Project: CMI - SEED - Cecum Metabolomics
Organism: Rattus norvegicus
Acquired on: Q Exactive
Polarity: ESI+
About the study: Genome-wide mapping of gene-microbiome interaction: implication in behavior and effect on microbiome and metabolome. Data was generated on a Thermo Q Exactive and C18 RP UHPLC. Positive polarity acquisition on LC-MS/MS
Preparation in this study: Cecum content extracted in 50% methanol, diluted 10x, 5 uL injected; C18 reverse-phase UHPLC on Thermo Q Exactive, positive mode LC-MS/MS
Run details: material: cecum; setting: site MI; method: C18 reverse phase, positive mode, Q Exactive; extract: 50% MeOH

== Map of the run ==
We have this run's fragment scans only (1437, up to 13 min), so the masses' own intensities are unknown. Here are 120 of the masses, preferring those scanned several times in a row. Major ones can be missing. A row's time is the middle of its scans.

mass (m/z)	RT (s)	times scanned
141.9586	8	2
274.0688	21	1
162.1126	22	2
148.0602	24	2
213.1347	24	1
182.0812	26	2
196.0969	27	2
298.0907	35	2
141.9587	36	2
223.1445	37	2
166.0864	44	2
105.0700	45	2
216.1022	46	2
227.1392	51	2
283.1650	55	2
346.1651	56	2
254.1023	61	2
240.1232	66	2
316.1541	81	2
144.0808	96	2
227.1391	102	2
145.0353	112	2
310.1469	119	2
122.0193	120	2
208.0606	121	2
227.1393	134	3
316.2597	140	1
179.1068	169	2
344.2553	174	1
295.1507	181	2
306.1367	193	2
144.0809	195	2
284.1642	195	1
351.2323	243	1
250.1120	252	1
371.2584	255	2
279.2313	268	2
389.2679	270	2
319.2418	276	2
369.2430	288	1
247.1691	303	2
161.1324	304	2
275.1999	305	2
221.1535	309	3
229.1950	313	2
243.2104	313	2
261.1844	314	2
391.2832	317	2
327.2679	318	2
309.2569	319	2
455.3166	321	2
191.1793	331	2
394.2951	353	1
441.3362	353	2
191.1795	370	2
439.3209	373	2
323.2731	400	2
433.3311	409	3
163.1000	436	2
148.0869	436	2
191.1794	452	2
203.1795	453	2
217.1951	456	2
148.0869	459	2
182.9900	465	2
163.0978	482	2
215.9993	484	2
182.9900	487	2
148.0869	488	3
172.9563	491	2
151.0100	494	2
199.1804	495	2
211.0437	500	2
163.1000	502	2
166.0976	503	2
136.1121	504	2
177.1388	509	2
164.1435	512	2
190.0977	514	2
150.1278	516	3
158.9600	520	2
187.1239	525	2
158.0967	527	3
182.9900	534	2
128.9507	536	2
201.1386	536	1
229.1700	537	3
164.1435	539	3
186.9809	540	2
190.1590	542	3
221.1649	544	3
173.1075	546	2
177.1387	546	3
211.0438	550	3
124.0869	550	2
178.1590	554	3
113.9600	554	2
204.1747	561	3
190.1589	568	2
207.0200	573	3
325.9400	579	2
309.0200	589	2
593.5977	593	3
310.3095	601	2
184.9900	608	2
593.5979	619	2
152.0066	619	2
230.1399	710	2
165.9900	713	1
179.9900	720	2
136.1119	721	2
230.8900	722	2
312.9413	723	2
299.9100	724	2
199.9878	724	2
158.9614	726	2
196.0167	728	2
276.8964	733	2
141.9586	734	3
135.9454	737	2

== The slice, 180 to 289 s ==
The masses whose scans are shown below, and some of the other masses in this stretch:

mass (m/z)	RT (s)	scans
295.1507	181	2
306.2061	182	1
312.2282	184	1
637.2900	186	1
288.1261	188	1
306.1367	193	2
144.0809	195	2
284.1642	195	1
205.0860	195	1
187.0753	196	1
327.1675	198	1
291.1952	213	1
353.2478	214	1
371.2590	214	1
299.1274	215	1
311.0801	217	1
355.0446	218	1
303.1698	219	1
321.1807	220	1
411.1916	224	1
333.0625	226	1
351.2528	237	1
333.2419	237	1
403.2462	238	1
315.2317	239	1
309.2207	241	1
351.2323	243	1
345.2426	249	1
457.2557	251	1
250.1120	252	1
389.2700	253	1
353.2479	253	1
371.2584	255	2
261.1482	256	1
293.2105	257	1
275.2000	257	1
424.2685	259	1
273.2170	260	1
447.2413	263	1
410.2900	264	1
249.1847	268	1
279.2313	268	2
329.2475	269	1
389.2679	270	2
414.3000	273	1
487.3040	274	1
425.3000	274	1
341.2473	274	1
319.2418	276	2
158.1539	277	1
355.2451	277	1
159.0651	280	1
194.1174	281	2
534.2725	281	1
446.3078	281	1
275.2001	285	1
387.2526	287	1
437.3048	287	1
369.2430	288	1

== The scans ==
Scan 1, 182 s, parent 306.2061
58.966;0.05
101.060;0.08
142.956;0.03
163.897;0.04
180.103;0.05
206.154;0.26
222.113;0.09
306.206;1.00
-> The ion is C18H28NO3+.
Peaks: 306.206: C18H28NO3+ (precursor); 222.113: C12H16NO3+ (C6H12 lost); 206.154: C13H20NO+; 180.103: C10H14NO2+; 101.060: C5H9O2+

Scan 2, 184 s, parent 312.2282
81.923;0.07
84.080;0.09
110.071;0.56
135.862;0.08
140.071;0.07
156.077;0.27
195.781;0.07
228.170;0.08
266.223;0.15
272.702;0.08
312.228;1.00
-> C16H30N3O3+; most likely C16H29N3O3 as [M+H]+. No structure assigned.
Peaks: 312.228: C16H30N3O3+ (precursor); 266.223: C15H28N3O+ (CH2O2 lost); 228.170: C11H22N3O2+ (C5H8O lost); 156.077: C6H10N3O2+; 140.071: C7H10NO2+; 110.071: C5H8N3+; 84.080: C5H10N+

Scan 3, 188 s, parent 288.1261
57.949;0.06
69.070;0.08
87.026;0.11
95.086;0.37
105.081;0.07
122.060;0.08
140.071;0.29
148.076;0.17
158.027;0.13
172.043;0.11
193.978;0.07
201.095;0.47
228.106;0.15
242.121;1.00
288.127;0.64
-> The ion is C13H22NO4S+. Likely class: Carboxylic acids and derivatives.
Peaks: 288.127: C13H22NO4S+ (precursor); 242.121: C12H20NO2S+ (CH2O2 lost); 228.106: C11H18NO2S+ (C2H4O2 lost); 201.095: C10H17O2S+ (C3H5NO2 lost); 172.043: C7H10NO2S+; 158.027: C6H8NO2S+; 148.076: C9H10NO+; 140.071: C7H10NO2+; 122.060: C7H8NO+; 95.086: C7H11+; 87.026: C4H7S+; 69.070: C5H9+

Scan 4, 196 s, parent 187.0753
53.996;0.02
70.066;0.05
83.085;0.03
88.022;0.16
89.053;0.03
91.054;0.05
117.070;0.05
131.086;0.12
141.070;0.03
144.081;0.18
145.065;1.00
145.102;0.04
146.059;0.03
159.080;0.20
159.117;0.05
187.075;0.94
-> The ion is C12H11O2+.
Peaks: 187.075: C12H11O2+ (precursor); 159.080: C11H11O+ (CO lost); 145.065: C10H9O+ (C2H2O lost); 131.086: C10H11+ (C2O2 lost); 117.070: C9H9+ (C3H2O2 lost); 91.054: C7H7+ (C5H4O2 lost)

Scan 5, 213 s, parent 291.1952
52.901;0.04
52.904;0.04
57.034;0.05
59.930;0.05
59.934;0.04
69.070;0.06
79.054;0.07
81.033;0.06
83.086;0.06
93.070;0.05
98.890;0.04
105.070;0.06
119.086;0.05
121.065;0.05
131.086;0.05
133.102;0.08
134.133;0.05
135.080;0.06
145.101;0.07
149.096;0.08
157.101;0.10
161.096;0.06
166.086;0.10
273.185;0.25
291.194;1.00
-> The ion is C18H27O3+.
Peaks: 291.194: C18H27O3+ (precursor); 273.185: C18H25O2+ (H2O lost); 161.096: C11H13O+; 157.101: C12H13+; 149.096: C10H13O+; 145.101: C11H13+; 135.080: C9H11O+; 133.102: C10H13+; 131.086: C10H11+; 121.065: C8H9O+; 119.086: C9H11+; 105.070: C8H9+; 93.070: C7H9+; 83.086: C6H11+; 81.033: C5H5O+; 79.054: C6H7+; 69.070: C5H9+; 57.034: C3H5O+

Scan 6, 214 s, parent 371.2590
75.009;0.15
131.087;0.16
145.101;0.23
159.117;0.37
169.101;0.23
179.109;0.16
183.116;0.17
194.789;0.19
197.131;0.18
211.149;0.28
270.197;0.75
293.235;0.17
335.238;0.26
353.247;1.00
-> The ion is C24H35O3+. Likely class: Steroids and steroid derivatives. This scan alone may not settle the call.
Peaks: 353.247: C24H33O2+ (H2O lost); 335.238: C24H31O+ (2 H2O lost); 270.197: C19H26O+•; 211.149: C16H19+; 183.116: C14H15+; 169.101: C13H13+; 159.117: C12H15+; 145.101: C11H13+

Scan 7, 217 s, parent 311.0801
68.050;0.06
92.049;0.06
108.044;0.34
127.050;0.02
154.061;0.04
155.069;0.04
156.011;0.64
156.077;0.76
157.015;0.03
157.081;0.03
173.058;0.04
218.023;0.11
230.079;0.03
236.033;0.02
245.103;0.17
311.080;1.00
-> Neutral formula C12H14N4O4S ([M+H]+); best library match Sulfadimethoxine, SMILES O=S(=O)(Nc1cc(OC)nc(OC)n1)c1ccc(N)cc1. Could also be Sulfadoxine (COc1ncnc(NS(=O)(=O)c2ccc(N)cc2)c1OC). Belongs to Benzene and substituted derivatives.
Peaks: 311.080: C12H15N4O4S+ (precursor); 245.103: C12H13N4O2+ (H2O2S lost); 218.023: C6H8N3O4S+ (C6H7N lost); 156.077: C6H10N3O2+; 156.011: C6H6NO2S+; 154.061: C6H8N3O2+; 127.050: C5H7N2O2+; 108.044: C6H6NO+; 92.049: C6H6N+

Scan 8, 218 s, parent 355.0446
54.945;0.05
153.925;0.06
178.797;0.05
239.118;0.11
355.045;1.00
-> Elutes with scan 7, and together they fit one molecule, C12H14N4O4S, as [M+H]+ there and [M+2Na-H]+ here. Without that clue: Reads as inorganic or metal-containing ion.

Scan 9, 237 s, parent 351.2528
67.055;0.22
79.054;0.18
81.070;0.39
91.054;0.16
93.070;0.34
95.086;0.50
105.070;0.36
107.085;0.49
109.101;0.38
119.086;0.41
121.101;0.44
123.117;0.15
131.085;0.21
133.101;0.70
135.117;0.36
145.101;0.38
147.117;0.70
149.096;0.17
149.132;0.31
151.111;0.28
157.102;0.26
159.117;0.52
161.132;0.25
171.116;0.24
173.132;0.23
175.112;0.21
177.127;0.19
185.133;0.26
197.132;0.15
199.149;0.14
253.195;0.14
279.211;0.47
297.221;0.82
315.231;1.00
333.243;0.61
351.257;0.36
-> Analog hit: pregnenolone | CC(=O)C1CCC2C3CC=C4CC(O)CCC4(C)C3CCC12C | [M+H]+ | delta +34.0055 | +H2O2. That gives C21H34O4 ([M+H]+). The formula is firmer than the structure.
Peaks: 351.257: C21H35O4+ (precursor); 333.243: C21H33O3+ (H2O lost); 315.231: C21H31O2+ (2 H2O lost); 185.133: C14H17+; 175.112: C12H15O+; 173.132: C13H17+; 171.116: C13H15+; 161.132: C12H17+; 159.117: C12H15+; 157.102: C12H13+; 151.111: C10H15O+; 149.132: C11H17+; 147.117: C11H15+; 145.101: C11H13+; 135.117: C10H15+; 133.101: C10H13+; 131.085: C10H11+; 121.101: C9H13+; 119.086: C9H11+; 109.101: C8H13+; 107.085: C8H11+; 105.070: C8H9+; 95.086: C7H11+; 93.070: C7H9+; 91.054: C7H7+; 81.070: C6H9+; 79.054: C6H7+; 67.055: C5H7+

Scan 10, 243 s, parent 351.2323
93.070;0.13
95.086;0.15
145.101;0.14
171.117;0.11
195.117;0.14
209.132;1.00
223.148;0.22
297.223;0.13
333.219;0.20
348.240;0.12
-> Ion formula probably C24H31O2+.
Peaks: 223.148: C17H19+; 209.132: C16H17+; 195.117: C15H15+; 171.117: C13H15+; 145.101: C11H13+; 95.086: C7H11+; 93.070: C7H9+

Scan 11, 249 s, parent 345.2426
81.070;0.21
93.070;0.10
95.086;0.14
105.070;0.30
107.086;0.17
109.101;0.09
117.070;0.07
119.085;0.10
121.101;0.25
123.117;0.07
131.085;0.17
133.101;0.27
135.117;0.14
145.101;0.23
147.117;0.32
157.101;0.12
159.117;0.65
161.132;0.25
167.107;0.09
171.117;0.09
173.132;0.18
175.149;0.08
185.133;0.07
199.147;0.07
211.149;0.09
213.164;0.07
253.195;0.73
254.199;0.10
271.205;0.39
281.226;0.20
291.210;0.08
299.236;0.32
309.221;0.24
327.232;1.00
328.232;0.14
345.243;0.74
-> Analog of 9-acetyl-17-hydroxy-10,14-dimethyl-20-oxahexacyclo[11.9.0.0<2,10>.0<4,9>.0<14, 19>.0<19,21>]docosane (CC(=O)C12CCCCC1CC1C3CC4OC45CC(O)CCC5(C)C3CCC12C); mass difference -42.0470, -C3H6. Formula C22H32O3, [M+H]+. The formula is firmer than the structure.
Peaks: 345.243: C22H33O3+ (precursor); 327.232: C22H31O2+ (H2O lost); 309.221: C22H29O+ (2 H2O lost); 291.210: C22H27+ (3 H2O lost); 213.164: C16H21+; 211.149: C16H19+; 199.147: C15H19+; 185.133: C14H17+; 175.149: C13H19+; 173.132: C13H17+; 171.117: C13H15+; 161.132: C12H17+; 159.117: C12H15+; 157.101: C12H13+; 147.117: C11H15+; 145.101: C11H13+; 135.117: C10H15+; 133.101: C10H13+; 131.085: C10H11+; 121.101: C9H13+; 119.085: C9H11+; 117.070: C9H9+; 109.101: C8H13+; 107.086: C8H11+; 105.070: C8H9+; 95.086: C7H11+; 93.070: C7H9+; 81.070: C6H9+

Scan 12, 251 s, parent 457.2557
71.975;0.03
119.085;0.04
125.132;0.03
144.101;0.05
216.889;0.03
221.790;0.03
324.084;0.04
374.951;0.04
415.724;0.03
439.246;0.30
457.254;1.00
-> The ion is C25H38NaO6+.
Peaks: 457.254: C25H38NaO6+ (precursor); 439.246: C25H36NaO5+ (H2O lost); 125.132: C9H17+; 119.085: C9H11+

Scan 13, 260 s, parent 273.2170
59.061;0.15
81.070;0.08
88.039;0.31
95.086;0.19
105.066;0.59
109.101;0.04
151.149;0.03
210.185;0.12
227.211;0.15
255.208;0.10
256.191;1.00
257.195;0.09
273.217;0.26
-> C14H29N2O3+; most likely C14H28N2O3 as [M+H]+. No structure assigned. Likely class: Carboxylic acids and derivatives.
Peaks: 273.217: C14H29N2O3+ (precursor); 256.191: C14H26NO3+ (NH3 lost); 227.211: C13H27N2O+ (CH2O2 lost); 210.185: C13H24NO+ (CH5NO2 lost); 109.101: C8H13+; 105.066: C3H9N2O2+; 95.086: C7H11+; 88.039: C3H6NO2+; 81.070: C6H9+; 59.061: C2H7N2+

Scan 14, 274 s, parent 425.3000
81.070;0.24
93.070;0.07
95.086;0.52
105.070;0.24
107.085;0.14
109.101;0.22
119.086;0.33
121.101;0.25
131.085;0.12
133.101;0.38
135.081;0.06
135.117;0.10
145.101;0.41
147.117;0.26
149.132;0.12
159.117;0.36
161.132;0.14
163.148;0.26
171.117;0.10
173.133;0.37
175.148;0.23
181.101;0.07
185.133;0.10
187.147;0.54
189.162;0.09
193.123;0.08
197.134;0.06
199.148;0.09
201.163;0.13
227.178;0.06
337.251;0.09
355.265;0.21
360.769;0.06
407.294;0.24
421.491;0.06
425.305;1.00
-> Fragments with one fitting formula: 173.133 C13H17+, 171.117 C13H15+, 163.148 C12H19+, 161.132 C12H17+, 159.117 C12H15+, 149.132 C11H17+, 147.117 C11H15+, 145.101 C11H13+, 135.117 C10H15+, 135.081 C9H11O+, 133.101 C10H13+, 131.085 C10H11+, 121.101 C9H13+, 119.086 C9H11+, 109.101 C8H13+, 107.085 C8H11+, 105.070 C8H9+, 95.086 C7H11+, 93.070 C7H9+, 81.070 C6H9+. Candidate ion formulas, none certain: C23H41N2O5+ 0.50.

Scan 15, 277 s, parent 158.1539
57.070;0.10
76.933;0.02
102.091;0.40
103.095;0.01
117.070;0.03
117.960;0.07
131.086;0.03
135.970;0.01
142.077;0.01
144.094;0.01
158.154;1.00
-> C9H20NO+; most likely C9H19NO as [M+H]+. No structure assigned. This scan alone may not settle the call.
Peaks: 158.154: C9H20NO+ (precursor); 102.091: C5H12NO+ (C4H8 lost); 57.070: C4H9+

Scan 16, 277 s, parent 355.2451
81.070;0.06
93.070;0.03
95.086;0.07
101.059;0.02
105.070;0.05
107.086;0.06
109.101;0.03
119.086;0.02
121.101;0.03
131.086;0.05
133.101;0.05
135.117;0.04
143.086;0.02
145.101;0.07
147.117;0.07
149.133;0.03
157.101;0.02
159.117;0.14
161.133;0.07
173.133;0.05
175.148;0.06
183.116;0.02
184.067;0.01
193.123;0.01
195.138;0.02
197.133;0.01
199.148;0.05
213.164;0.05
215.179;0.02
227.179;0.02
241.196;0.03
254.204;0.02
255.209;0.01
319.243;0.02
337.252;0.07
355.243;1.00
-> Fragments with one fitting formula: 173.133 C13H17+, 161.133 C12H17+, 159.117 C12H15+, 157.101 C12H13+, 149.133 C11H17+, 147.117 C11H15+, 145.101 C11H13+, 143.086 C11H11+, 135.117 C10H15+, 133.101 C10H13+, 131.086 C10H11+, 121.101 C9H13+, 119.086 C9H11+, 109.101 C8H13+, 107.086 C8H11+, 105.070 C8H9+, 95.086 C7H11+, 93.070 C7H9+, 81.070 C6H9+. Candidate ion formulas, none certain: C24H35S+ 0.10.

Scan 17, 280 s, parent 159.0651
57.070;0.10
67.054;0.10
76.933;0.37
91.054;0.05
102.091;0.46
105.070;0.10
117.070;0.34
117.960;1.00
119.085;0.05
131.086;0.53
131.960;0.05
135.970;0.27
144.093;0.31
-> Reads as inorganic or metal-containing ion. This scan alone may not settle the call.

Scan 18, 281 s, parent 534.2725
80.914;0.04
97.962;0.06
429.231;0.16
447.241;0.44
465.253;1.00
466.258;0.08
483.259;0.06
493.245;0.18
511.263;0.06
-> Candidate ion formulas, none certain: C25H44NO9S+ 0.31.

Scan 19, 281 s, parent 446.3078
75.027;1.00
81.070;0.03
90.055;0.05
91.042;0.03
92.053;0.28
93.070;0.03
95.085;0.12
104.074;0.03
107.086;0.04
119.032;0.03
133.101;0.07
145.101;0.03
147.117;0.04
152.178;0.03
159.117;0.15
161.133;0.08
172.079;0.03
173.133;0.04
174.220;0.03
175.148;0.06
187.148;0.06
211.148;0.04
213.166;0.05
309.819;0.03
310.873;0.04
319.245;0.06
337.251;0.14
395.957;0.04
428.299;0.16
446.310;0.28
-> Ion formula probably C27H44NO2S+.
Structure candidates, most likely first: CSCCNC(=O)CCC(C)C1CCC2C3C(O)C(O)C4CC(O)CCC4(C)C3CCC12C as [M+H-2H2O]+ (0.17); CSCCNC(=O)CCC(C)C1CCC2C3C(O)CC4CC(=O)CCC4(C)C3CCC12C as [M+H-H2O]+ (in silico) (0.06); something else (0.77)
Peaks: 446.310: C27H44NO2S+ (precursor); 428.299: C27H42NOS+ (H2O lost); 337.251: C24H33O+; 319.245: C21H35S+; 213.166: C13H25S+; 211.148: C16H19+; 187.148: C14H19+; 175.148: C13H19+; 161.133: C12H17+; 159.117: C12H15+; 147.117: C11H15+; 133.101: C10H13+; 107.086: C8H11+; 95.085: C7H11+; 92.053: C3H10NS+; 90.055: C3H8NO2+; 75.027: C3H7S+

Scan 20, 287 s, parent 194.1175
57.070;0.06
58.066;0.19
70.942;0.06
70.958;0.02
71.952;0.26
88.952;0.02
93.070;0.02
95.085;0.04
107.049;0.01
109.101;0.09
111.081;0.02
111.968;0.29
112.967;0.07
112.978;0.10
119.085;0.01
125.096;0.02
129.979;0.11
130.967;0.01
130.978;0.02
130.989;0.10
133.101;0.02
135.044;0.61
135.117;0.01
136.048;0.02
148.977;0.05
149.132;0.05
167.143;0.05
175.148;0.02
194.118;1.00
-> C11H16NO2+; most likely C11H16NO2 as [M]+. No structure assigned.
Structure candidates for C11H16NO2 [M]+, most likely first: (4-carboxyphenyl)methyl-trimethylazanium, C[N+](C)(C)Cc1ccc(C(=O)O)cc1 (0.48); (3-carboxyphenyl)methyl-trimethylazanium, C[N+](C)(C)Cc1cccc(C(=O)O)c1 (0.03); something else (0.49)
Peaks: 194.118: C11H16NO2+ (precursor); 135.044: C8H7O2+ (C3H9N lost); 109.101: C8H13+ (C3H3NO2 lost); 95.085: C7H11+ (C4H5NO2 lost); 58.066: C3H8N+; 57.070: C4H9+

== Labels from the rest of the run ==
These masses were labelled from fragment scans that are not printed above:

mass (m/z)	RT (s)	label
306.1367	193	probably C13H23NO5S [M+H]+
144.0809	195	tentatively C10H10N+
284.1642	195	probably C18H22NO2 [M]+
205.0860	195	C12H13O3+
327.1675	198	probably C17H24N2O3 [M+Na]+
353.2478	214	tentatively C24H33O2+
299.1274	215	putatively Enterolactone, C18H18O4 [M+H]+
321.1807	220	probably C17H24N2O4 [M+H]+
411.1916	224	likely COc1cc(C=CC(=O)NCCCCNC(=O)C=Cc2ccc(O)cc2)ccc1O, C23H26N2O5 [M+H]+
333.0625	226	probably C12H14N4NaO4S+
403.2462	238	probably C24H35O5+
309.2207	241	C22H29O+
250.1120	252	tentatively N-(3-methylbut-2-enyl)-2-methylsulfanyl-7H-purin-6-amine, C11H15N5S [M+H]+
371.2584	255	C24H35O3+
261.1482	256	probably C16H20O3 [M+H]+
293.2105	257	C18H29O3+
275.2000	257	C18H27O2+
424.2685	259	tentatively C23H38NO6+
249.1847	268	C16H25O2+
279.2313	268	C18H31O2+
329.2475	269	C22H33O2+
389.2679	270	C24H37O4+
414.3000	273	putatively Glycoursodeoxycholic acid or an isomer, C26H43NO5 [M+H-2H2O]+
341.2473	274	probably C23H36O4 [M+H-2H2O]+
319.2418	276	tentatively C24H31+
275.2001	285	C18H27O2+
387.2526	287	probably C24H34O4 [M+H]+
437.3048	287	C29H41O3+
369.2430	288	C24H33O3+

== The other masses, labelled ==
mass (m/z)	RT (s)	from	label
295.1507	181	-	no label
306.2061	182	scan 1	C18H28NO3+
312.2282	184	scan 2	probably C16H29N3O3 [M+H]+
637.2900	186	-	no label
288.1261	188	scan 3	C13H22NO4S+
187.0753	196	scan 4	C12H11O2+
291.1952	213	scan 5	C18H27O3+
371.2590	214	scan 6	probably C24H35O3+
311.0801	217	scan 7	putatively Sulfadimethoxine or an isomer, C12H14N4O4S [M+H]+, often an added standard
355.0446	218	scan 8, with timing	probably [M+2Na-H]+ of the molecule that gives 311.0801 (putatively Sulfadimethoxine or an isomer), often an added standard
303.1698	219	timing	probably [M+H-H2O]+ of the molecule that gives 321.1807 (C17H24N2O4)
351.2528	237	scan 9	probably C21H34O4 [M+H]+
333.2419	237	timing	probably [M+H-H2O]+ of the molecule that gives 351.2528 (C21H34O4)
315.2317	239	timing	probably [M+H-2H2O]+ of the molecule that gives 351.2528 (C21H34O4)
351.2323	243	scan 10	tentatively C24H31O2+
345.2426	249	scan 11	probably C22H32O3 [M+H]+
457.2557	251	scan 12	C25H38NaO6+
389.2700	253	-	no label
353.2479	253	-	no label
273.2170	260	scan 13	probably C14H28N2O3 [M+H]+
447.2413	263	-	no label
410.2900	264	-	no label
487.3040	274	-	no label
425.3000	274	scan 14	no label
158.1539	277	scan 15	probably C9H19NO [M+H]+
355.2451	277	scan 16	no label
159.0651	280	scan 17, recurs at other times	probably an inorganic or metal-containing ion (perhaps background, or a peak's tail)
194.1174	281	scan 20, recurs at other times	probably C11H16NO2 [M]+ (perhaps background, or a peak's tail)
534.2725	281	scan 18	no label
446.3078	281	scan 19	tentatively C27H44NO2S+

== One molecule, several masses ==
- At 217 s, 2 masses probably come from one molecule, putatively Sulfadimethoxine or an isomer (C12H14N4O4S), often an added standard: 311.0801 [M+H]+ and 355.0446 [M+2Na-H]+.
- At 220 s, 2 masses probably come from one molecule, C17H24N2O4: 321.1807 [M+H]+ and 303.1698 [M+H-H2O]+.
- At 237 s, 3 masses probably come from one molecule, C21H34O4: 351.2528 [M+H]+, 333.2419 [M+H-H2O]+ and 315.2317 [M+H-2H2O]+.